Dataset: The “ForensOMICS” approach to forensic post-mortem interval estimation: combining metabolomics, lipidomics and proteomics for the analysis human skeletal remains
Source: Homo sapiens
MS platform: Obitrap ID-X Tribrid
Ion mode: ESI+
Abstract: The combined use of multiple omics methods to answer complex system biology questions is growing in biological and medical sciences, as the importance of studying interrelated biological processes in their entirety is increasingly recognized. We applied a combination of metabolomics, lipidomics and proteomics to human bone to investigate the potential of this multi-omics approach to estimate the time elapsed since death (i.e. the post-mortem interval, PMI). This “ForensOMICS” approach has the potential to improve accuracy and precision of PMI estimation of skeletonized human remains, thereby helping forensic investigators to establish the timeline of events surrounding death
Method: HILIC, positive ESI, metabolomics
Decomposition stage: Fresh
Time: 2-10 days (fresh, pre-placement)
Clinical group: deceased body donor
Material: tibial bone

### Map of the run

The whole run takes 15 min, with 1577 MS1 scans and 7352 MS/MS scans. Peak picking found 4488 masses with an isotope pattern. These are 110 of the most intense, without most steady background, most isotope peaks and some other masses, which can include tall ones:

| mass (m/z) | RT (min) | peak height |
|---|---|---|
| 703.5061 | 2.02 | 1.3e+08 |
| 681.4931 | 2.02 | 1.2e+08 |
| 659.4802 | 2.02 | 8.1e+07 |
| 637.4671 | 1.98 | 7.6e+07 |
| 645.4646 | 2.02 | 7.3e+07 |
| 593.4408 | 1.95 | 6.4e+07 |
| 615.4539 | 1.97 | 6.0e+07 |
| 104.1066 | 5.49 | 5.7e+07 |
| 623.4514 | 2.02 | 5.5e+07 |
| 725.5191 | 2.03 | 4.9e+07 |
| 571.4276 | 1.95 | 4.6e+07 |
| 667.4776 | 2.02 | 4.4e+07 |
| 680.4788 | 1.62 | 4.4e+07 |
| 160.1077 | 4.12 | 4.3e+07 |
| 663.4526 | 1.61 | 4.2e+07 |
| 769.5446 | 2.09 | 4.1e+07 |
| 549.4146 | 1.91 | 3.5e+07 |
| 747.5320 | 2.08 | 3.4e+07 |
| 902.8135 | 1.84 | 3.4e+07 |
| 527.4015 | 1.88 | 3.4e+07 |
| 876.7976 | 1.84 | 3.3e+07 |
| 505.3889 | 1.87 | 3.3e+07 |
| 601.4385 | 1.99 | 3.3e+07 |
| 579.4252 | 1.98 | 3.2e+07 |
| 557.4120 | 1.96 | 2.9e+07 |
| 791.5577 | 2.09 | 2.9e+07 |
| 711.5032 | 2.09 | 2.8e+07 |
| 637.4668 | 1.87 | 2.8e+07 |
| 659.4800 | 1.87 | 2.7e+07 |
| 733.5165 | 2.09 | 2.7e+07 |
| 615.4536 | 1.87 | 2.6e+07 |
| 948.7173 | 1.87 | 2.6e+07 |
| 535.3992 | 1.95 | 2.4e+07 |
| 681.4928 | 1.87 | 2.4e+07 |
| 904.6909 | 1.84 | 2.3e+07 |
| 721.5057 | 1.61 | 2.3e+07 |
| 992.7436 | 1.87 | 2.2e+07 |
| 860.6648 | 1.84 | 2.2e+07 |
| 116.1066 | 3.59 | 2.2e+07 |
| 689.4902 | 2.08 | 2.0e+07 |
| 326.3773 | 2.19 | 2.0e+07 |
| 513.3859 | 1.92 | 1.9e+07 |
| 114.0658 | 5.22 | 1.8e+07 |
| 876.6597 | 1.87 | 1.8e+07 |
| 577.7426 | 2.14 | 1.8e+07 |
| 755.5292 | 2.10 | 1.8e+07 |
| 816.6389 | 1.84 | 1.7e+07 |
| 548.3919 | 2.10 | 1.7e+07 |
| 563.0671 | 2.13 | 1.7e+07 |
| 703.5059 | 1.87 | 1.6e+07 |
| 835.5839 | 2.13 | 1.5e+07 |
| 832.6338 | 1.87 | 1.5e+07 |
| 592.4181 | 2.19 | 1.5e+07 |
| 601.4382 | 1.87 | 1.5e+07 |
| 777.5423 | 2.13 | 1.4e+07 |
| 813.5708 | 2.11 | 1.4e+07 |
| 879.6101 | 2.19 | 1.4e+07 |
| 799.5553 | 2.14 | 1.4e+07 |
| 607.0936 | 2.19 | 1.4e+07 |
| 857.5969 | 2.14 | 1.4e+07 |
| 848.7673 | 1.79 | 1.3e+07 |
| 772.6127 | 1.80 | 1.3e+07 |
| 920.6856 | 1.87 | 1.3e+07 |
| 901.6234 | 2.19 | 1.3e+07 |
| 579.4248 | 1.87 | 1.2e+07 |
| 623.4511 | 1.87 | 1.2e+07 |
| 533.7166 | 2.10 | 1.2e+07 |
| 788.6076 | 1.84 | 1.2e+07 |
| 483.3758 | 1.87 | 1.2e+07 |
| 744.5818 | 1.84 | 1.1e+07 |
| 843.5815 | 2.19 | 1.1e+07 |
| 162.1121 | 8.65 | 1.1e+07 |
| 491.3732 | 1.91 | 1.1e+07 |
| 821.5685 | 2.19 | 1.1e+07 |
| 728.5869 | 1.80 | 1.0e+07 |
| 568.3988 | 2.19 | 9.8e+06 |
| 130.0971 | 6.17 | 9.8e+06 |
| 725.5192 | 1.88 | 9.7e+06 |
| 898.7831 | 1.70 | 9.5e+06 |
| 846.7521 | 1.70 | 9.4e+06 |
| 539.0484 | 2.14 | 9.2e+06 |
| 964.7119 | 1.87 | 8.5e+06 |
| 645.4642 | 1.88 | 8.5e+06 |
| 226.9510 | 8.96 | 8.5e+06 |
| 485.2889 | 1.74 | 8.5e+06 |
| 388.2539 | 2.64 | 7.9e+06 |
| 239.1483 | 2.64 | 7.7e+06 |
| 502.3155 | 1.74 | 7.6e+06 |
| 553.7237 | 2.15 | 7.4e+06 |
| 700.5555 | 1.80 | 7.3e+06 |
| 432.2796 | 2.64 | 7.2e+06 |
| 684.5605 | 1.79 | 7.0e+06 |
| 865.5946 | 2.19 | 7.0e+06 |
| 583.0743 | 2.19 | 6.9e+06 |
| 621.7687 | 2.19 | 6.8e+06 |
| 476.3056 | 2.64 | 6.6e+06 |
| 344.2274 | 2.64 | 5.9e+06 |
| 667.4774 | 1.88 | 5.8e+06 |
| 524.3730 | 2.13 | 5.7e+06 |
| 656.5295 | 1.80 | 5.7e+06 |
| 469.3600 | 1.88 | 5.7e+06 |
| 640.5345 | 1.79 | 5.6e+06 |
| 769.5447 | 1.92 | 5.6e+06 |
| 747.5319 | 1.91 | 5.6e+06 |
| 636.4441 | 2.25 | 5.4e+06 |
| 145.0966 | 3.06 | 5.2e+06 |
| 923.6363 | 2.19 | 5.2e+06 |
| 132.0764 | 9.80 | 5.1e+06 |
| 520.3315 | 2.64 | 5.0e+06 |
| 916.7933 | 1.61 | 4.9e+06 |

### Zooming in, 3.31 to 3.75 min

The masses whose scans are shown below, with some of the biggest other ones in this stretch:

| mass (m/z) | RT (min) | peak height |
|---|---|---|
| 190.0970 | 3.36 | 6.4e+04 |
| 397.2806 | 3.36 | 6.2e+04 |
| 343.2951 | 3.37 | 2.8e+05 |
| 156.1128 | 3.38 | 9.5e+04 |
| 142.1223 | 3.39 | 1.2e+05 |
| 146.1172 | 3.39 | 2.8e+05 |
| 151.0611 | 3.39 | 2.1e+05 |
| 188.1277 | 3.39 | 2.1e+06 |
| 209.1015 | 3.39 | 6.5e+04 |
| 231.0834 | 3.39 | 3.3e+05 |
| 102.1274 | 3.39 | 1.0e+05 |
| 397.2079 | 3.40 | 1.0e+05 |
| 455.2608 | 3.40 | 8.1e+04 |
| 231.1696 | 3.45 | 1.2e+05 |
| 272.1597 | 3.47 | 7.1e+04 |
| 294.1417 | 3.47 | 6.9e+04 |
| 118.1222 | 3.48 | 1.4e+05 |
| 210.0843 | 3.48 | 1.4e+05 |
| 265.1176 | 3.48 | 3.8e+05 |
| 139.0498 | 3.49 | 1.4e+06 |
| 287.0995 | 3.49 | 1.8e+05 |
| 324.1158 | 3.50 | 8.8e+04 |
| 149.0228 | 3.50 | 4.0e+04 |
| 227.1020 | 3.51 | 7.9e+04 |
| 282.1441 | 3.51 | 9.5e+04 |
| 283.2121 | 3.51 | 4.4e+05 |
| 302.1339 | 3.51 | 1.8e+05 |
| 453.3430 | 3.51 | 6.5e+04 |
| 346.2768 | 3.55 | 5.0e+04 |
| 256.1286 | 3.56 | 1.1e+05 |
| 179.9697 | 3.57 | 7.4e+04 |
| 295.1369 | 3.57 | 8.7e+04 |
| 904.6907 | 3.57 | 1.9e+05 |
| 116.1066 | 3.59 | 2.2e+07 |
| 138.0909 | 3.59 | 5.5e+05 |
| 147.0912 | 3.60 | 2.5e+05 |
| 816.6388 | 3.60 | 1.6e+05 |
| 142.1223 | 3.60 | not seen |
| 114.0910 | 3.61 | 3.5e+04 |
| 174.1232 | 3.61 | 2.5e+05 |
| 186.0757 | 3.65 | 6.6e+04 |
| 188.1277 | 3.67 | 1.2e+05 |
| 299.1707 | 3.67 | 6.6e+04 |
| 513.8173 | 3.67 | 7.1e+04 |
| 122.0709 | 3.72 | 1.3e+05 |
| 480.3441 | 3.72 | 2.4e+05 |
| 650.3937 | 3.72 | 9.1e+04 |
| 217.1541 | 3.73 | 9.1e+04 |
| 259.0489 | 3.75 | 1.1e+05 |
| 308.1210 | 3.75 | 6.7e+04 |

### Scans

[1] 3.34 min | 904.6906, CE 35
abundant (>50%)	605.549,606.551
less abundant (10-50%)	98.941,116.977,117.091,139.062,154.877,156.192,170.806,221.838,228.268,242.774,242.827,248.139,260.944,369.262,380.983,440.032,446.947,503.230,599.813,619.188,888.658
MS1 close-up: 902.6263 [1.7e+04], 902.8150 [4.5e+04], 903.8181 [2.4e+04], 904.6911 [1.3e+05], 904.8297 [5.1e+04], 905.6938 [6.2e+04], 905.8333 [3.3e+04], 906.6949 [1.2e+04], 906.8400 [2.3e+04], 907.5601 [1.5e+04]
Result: Best ion formula, uncertain: C46H98NO15+. A better scan would help confirm this.

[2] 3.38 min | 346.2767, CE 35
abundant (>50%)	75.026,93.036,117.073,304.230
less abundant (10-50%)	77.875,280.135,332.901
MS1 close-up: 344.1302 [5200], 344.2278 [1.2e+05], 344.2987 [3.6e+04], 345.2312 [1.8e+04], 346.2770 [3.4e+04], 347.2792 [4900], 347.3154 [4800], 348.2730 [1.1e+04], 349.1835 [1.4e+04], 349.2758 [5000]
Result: Ranked ion formulas (unconfirmed): C19H40NO2S+, score 0.31. Mass differences fit C3H6 to 304.230.

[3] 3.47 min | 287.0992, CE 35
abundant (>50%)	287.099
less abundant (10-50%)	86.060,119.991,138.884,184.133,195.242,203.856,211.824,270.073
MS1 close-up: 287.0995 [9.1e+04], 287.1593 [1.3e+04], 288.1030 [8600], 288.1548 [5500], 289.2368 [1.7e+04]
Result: Best ion formula, uncertain: C13H16N2NaO4+. A better scan would help confirm this.

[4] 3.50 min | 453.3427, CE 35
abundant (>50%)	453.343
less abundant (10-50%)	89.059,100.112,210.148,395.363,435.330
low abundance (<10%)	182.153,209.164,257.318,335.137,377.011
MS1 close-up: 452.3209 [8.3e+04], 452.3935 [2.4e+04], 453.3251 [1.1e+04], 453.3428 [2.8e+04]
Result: Best ion formula, uncertain: C24H45N4O4+. Confidence 0.79.
Peak formulas, by exact mass: m/z 100.112 C6H14N+ | m/z 182.153 C11H20NO+ | m/z 209.164 C12H21N2O+ | m/z 210.148 C12H20NO2+ | m/z 435.330 C24H43N4O3+ | m/z 453.343 C24H45N4O4+ precursor

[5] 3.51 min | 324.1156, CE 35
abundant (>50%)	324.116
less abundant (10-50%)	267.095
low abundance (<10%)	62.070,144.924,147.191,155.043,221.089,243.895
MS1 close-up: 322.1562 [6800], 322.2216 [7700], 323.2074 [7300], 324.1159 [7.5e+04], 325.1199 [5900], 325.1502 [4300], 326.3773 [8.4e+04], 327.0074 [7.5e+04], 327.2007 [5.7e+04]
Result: C12H19N3NaO6+; most likely C12H19N3O6 as [M+Na]+. No structure assigned. Confidence 0.71.
Peak formulas, by exact mass: m/z 221.089 C9H14N2NaO3+ | m/z 267.095 C10H16N2NaO5+ | m/z 324.116 C12H19N3NaO6+ precursor
Possible structures for C12H19N3O6 [M+Na]+ (probability): Glypromate, NCC(=O)N1CCCC1C(=O)NC(CCC(=O)O)C(=O)O, p=50% | other, p=50%

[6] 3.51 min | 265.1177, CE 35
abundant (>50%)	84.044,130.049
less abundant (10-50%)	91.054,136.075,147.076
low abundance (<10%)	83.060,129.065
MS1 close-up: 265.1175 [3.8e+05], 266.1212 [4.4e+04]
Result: Comes out with scan 3, and together they fit one molecule, C13H16N2O4, as [M+Na]+ there and [M+H]+ here. Level 2: Phenylacetylglutamine | C13H16N2O4 | [M+H]+ | c1cccc(CC(O)=NC(CCC(=N)O)C(=O)O)c1. (Organic acids and derivatives / Carboxylic acids and derivatives).
Peak formulas, by exact mass: m/z 83.060 C4H7N2+ | m/z 84.044 C4H6NO+ | m/z 91.054 C7H7+ benzyl/tropylium | m/z 129.065 C5H9N2O2+ | m/z 130.049 C5H8NO3+ from *C(CCC(=N)O)C(=O)O | m/z 136.075 C8H10NO+ from *N=C(O)Cc1ccccc1 | m/z 147.076 C5H11N2O3+

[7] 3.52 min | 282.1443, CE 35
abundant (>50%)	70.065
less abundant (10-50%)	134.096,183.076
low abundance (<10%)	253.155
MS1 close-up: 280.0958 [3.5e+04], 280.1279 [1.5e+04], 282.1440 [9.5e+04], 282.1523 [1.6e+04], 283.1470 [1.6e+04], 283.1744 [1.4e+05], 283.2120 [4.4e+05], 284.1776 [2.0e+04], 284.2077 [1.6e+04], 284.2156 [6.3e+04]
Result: Comes out with scan 3, and together they fit one molecule, C13H16N2O4, as [M+Na]+ there and [M+NH4]+ here. So this ion is probably C13H20N3O4+.
Peak formulas, by exact mass: m/z 70.065 C4H8N+ | m/z 134.096 C9H12N+ | m/z 183.076 C8H11N2O3+

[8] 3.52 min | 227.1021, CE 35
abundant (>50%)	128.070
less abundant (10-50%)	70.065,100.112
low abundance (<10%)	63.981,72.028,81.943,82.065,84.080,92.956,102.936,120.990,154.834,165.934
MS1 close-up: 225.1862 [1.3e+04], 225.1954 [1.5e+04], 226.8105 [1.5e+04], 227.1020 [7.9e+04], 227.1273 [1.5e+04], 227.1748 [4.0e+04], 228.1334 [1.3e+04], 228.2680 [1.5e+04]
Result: C10H15N2O4+; most likely C10H14N2O4 as [M+H]+. No structure assigned. Confidence 0.73.
Peak formulas, by exact mass: m/z 70.065 C4H8N+ | m/z 82.065 C5H8N+ | m/z 84.080 C5H10N+ | m/z 128.070 C6H10NO2+

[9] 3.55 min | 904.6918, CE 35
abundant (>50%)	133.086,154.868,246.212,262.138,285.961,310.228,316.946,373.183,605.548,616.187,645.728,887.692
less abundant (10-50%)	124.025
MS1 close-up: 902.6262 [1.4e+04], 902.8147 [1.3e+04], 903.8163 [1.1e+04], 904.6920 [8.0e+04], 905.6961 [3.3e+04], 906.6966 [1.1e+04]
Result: Best ion formula, uncertain: C46H98NO15+. A better scan would help confirm this.

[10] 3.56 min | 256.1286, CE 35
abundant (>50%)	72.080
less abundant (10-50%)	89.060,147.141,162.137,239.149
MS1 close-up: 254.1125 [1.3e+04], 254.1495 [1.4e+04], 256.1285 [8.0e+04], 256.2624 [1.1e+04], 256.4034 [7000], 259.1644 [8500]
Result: Best ion formula, uncertain: C11H18N3O4+. Confidence 0.53.
Peak formulas, by exact mass: m/z 72.080 C4H10N+ | m/z 89.060 C4H9O2+

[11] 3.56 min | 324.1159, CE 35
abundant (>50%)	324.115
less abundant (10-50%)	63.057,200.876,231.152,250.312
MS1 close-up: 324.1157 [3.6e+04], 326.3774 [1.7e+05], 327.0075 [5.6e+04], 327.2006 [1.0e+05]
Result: Best ion formula, uncertain: C12H19N3NaO6+. A better scan would help confirm this. Some main peaks are unassigned, so the spectrum may be mixed.

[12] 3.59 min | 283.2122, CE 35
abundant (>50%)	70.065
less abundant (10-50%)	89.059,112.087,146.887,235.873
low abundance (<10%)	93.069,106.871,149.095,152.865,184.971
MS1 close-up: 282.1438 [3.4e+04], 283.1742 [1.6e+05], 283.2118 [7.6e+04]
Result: Ranked ion formulas (unconfirmed): C14H27N4O2+, score 0.42. The spectrum may be mixed.

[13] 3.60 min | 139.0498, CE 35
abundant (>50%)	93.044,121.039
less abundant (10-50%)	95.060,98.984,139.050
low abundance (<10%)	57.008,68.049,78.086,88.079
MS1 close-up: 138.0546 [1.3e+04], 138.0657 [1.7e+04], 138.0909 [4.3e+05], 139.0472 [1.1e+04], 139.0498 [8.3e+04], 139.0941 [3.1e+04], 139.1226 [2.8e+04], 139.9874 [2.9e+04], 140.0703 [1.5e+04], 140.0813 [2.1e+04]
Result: Tentatively Urocanic acid, O=C(O)C=Cc1cnc[nH]1 (C6H6N2O2, [M+H]+). Confidence 0.64. Class: Azoles.
Peak formulas, by exact mass: m/z 68.049 C4H6N+ | m/z 93.044 C5H5N2+ | m/z 95.060 C5H7N2+ | m/z 121.039 C6H5N2O+ | m/z 139.050 C6H7N2O2+ precursor
Possible structures for C6H6N2O2 [M+H]+ (probability): Urocanic acid, O=C(O)C=Cc1cnc[nH]1, p=64% | other, p=36%

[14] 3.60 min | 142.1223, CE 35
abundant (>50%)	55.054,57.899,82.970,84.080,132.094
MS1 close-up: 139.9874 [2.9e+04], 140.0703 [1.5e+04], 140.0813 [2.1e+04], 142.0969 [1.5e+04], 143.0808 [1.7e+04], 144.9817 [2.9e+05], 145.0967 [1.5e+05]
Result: C8H16NO+; most likely C8H15NO as [M+H]+. No structure assigned. Some main peaks are unassigned, so the spectrum may be mixed.

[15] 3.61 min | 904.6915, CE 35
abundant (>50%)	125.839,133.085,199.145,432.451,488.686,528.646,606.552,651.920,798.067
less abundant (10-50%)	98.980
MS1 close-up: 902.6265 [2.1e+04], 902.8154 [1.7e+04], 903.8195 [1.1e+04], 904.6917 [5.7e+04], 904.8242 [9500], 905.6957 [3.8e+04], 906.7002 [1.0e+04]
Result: Best ion formula, uncertain: C46H98NO15+. A better scan would help confirm this. Some main peaks are unassigned, so the spectrum may be mixed.

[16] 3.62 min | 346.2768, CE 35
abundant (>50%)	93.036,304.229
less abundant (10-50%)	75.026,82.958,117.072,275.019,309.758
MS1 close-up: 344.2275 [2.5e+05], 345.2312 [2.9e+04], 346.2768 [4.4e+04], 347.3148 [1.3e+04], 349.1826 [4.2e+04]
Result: Ranked ion formulas (unconfirmed): C19H40NO2S+, score 0.15. Mass differences fit C3H6 to 304.229.

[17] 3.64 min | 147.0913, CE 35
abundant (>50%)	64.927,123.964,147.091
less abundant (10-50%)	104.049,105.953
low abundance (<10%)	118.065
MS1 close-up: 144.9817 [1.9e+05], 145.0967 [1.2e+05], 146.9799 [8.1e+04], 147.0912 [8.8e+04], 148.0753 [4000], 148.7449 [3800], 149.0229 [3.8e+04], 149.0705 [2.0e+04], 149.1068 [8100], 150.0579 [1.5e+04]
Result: Likely inorganic or metal-containing ion. Confidence 0.80.

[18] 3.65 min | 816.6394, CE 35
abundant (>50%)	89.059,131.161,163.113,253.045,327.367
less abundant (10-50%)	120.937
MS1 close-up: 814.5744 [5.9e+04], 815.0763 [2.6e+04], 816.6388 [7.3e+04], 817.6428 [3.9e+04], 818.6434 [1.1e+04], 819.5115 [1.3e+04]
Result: Ion formula C42H90NO13+; adduct and structure open. A better scan would help confirm this.

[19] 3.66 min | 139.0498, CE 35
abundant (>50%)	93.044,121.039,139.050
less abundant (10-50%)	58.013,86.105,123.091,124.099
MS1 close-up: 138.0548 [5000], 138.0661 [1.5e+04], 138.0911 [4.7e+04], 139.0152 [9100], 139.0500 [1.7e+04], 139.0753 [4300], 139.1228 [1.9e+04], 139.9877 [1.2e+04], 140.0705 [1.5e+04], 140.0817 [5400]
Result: Tentatively Urocanic acid, O=C(O)C=Cc1cnc[nH]1 (C6H6N2O2, [M+H]+). Confidence 0.56. The spectrum may be mixed.
Peak formulas, by exact mass: m/z 93.044 C5H5N2+ | m/z 121.039 C6H5N2O+ | m/z 139.050 C6H7N2O2+ precursor
Possible structures for C6H6N2O2 [M+H]+ (probability): Urocanic acid, O=C(O)C=Cc1cnc[nH]1, p=56% | 2-aminonicotinic acid, Nc1ncccc1C(=O)O, p=7% | 4-aminonicotinic acid, Nc1ccncc1C(=O)O, p=5% | other, p=32%

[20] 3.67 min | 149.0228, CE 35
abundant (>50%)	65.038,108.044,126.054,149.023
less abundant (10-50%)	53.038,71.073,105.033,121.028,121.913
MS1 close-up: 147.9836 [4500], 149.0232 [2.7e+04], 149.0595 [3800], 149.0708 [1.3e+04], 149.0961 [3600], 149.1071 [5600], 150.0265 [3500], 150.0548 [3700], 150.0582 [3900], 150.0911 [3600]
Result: Ion formula C8H5O3+; adduct and structure open. May be an in-source fragment. The spectrum may be mixed.

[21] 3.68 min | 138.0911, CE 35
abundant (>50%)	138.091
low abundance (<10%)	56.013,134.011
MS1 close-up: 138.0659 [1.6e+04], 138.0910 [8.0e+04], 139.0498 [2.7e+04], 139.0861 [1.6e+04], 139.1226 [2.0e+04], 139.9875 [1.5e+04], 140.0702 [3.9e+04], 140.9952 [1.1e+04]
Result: Ion formula C8H12NO+; adduct and structure open. A better scan would help confirm this. Confidence 0.92.
Peak formulas, by exact mass: m/z 56.013 C2H2NO+ | m/z 138.091 C8H12NO+ precursor
Possible structures for C8H11NO [M+H]+ (probability): 1-cyclohex-3-en-1-yl-2-iminoethanone, N=CC(=O)C1CC=CCC1, p=6% | 2-imino-1-spiro[2.3]hexan-6-ylethanone, N=CC(=O)C1CCC12CC2, p=4% | 5-prop-1-en-2-yl-3-azabicyclo[3.1.0]hexan-2-one, C=C(C)C12CNC(=O)C1C2, p=3% | Methyridine, COCCc1ccccn1, p=3% | other, p=84%

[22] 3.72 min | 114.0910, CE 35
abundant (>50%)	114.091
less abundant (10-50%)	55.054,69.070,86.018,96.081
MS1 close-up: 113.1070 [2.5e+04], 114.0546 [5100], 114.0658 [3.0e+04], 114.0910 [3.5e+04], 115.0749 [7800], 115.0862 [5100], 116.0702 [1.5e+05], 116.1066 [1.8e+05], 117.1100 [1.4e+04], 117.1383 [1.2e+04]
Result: Ion formula C6H12NO+; adduct and structure open. Confidence 1.00.
Peak formulas, by exact mass: m/z 55.054 C4H7+ | m/z 69.070 C5H9+ | m/z 96.081 C6H10N+ | m/z 114.091 C6H12NO+ precursor

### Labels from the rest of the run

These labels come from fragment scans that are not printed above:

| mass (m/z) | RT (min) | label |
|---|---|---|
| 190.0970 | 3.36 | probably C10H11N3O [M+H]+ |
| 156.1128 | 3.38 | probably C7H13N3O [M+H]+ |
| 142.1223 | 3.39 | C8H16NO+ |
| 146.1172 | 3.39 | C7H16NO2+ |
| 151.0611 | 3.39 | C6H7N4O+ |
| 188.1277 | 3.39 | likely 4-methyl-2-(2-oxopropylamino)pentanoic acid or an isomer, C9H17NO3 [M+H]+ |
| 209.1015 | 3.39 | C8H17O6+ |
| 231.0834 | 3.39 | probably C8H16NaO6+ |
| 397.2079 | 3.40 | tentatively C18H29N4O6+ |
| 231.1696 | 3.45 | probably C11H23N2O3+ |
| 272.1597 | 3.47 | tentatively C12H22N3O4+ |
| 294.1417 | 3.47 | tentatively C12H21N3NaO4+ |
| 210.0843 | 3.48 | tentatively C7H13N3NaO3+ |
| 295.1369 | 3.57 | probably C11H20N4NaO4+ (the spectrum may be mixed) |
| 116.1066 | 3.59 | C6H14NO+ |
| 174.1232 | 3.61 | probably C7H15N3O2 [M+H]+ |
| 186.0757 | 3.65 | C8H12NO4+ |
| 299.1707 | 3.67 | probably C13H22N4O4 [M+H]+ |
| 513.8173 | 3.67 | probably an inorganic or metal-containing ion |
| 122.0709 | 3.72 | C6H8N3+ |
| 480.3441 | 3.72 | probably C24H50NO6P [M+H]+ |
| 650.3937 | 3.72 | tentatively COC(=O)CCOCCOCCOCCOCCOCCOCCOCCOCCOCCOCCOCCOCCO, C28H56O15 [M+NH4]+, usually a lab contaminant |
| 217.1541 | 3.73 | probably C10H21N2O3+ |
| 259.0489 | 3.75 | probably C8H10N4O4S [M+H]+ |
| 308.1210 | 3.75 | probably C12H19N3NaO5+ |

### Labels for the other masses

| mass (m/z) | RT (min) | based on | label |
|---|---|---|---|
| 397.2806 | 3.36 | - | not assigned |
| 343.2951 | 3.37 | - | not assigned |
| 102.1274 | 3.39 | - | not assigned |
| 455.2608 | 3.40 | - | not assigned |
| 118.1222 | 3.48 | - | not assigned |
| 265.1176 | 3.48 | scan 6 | putatively Phenylacetylglutamine, C13H16N2O4 [M+H]+ |
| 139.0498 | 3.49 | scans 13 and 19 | tentatively Urocanic acid, C6H6N2O2 [M+H]+ |
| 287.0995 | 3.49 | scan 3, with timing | probably [M+Na]+ of the molecule that gives 265.1176 (putatively Phenylacetylglutamine) |
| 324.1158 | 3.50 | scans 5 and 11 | probably C12H19N3O6 [M+Na]+ |
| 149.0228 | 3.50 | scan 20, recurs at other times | probably C8H5O3+ (the spectrum may be mixed) (perhaps background, or a peak's tail) |
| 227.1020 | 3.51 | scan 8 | probably C10H14N2O4 [M+H]+ |
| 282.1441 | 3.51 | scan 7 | tentatively C13H20N3O4+ |
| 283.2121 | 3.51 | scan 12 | not assigned |
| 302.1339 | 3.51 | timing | probably [M+H]+ of the molecule that gives 324.1158 (C12H19N3O6) |
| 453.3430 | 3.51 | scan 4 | tentatively C24H45N4O4+ |
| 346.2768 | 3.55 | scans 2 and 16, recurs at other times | not assigned (perhaps background, or a peak's tail) |
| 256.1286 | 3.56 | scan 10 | tentatively C11H18N3O4+ |
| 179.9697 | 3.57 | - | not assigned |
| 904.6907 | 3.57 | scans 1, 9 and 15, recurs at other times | tentatively C46H98NO15+ (perhaps background, or a peak's tail) |
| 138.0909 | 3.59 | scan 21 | probably C8H12NO+ |
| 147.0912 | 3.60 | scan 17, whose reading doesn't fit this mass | not assigned |
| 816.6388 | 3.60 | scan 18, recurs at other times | probably C42H90NO13+ (perhaps background, or a peak's tail) |
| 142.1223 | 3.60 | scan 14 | probably C8H15NO [M+H]+ (the spectrum may be mixed) (not in the survey scan, so doubtful) |
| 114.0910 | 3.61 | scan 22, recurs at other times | C6H12NO+ (perhaps background, or a peak's tail) |
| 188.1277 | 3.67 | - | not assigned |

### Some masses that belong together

- At 3.48 min, 2 masses probably come from one molecule, putatively Phenylacetylglutamine (C13H16N2O4): 265.1176 [M+H]+ and 287.0995 [M+Na]+.
- At 3.50 min, 2 masses probably come from one molecule, C12H19N3O6: 324.1158 [M+Na]+ and 302.1339 [M+H]+.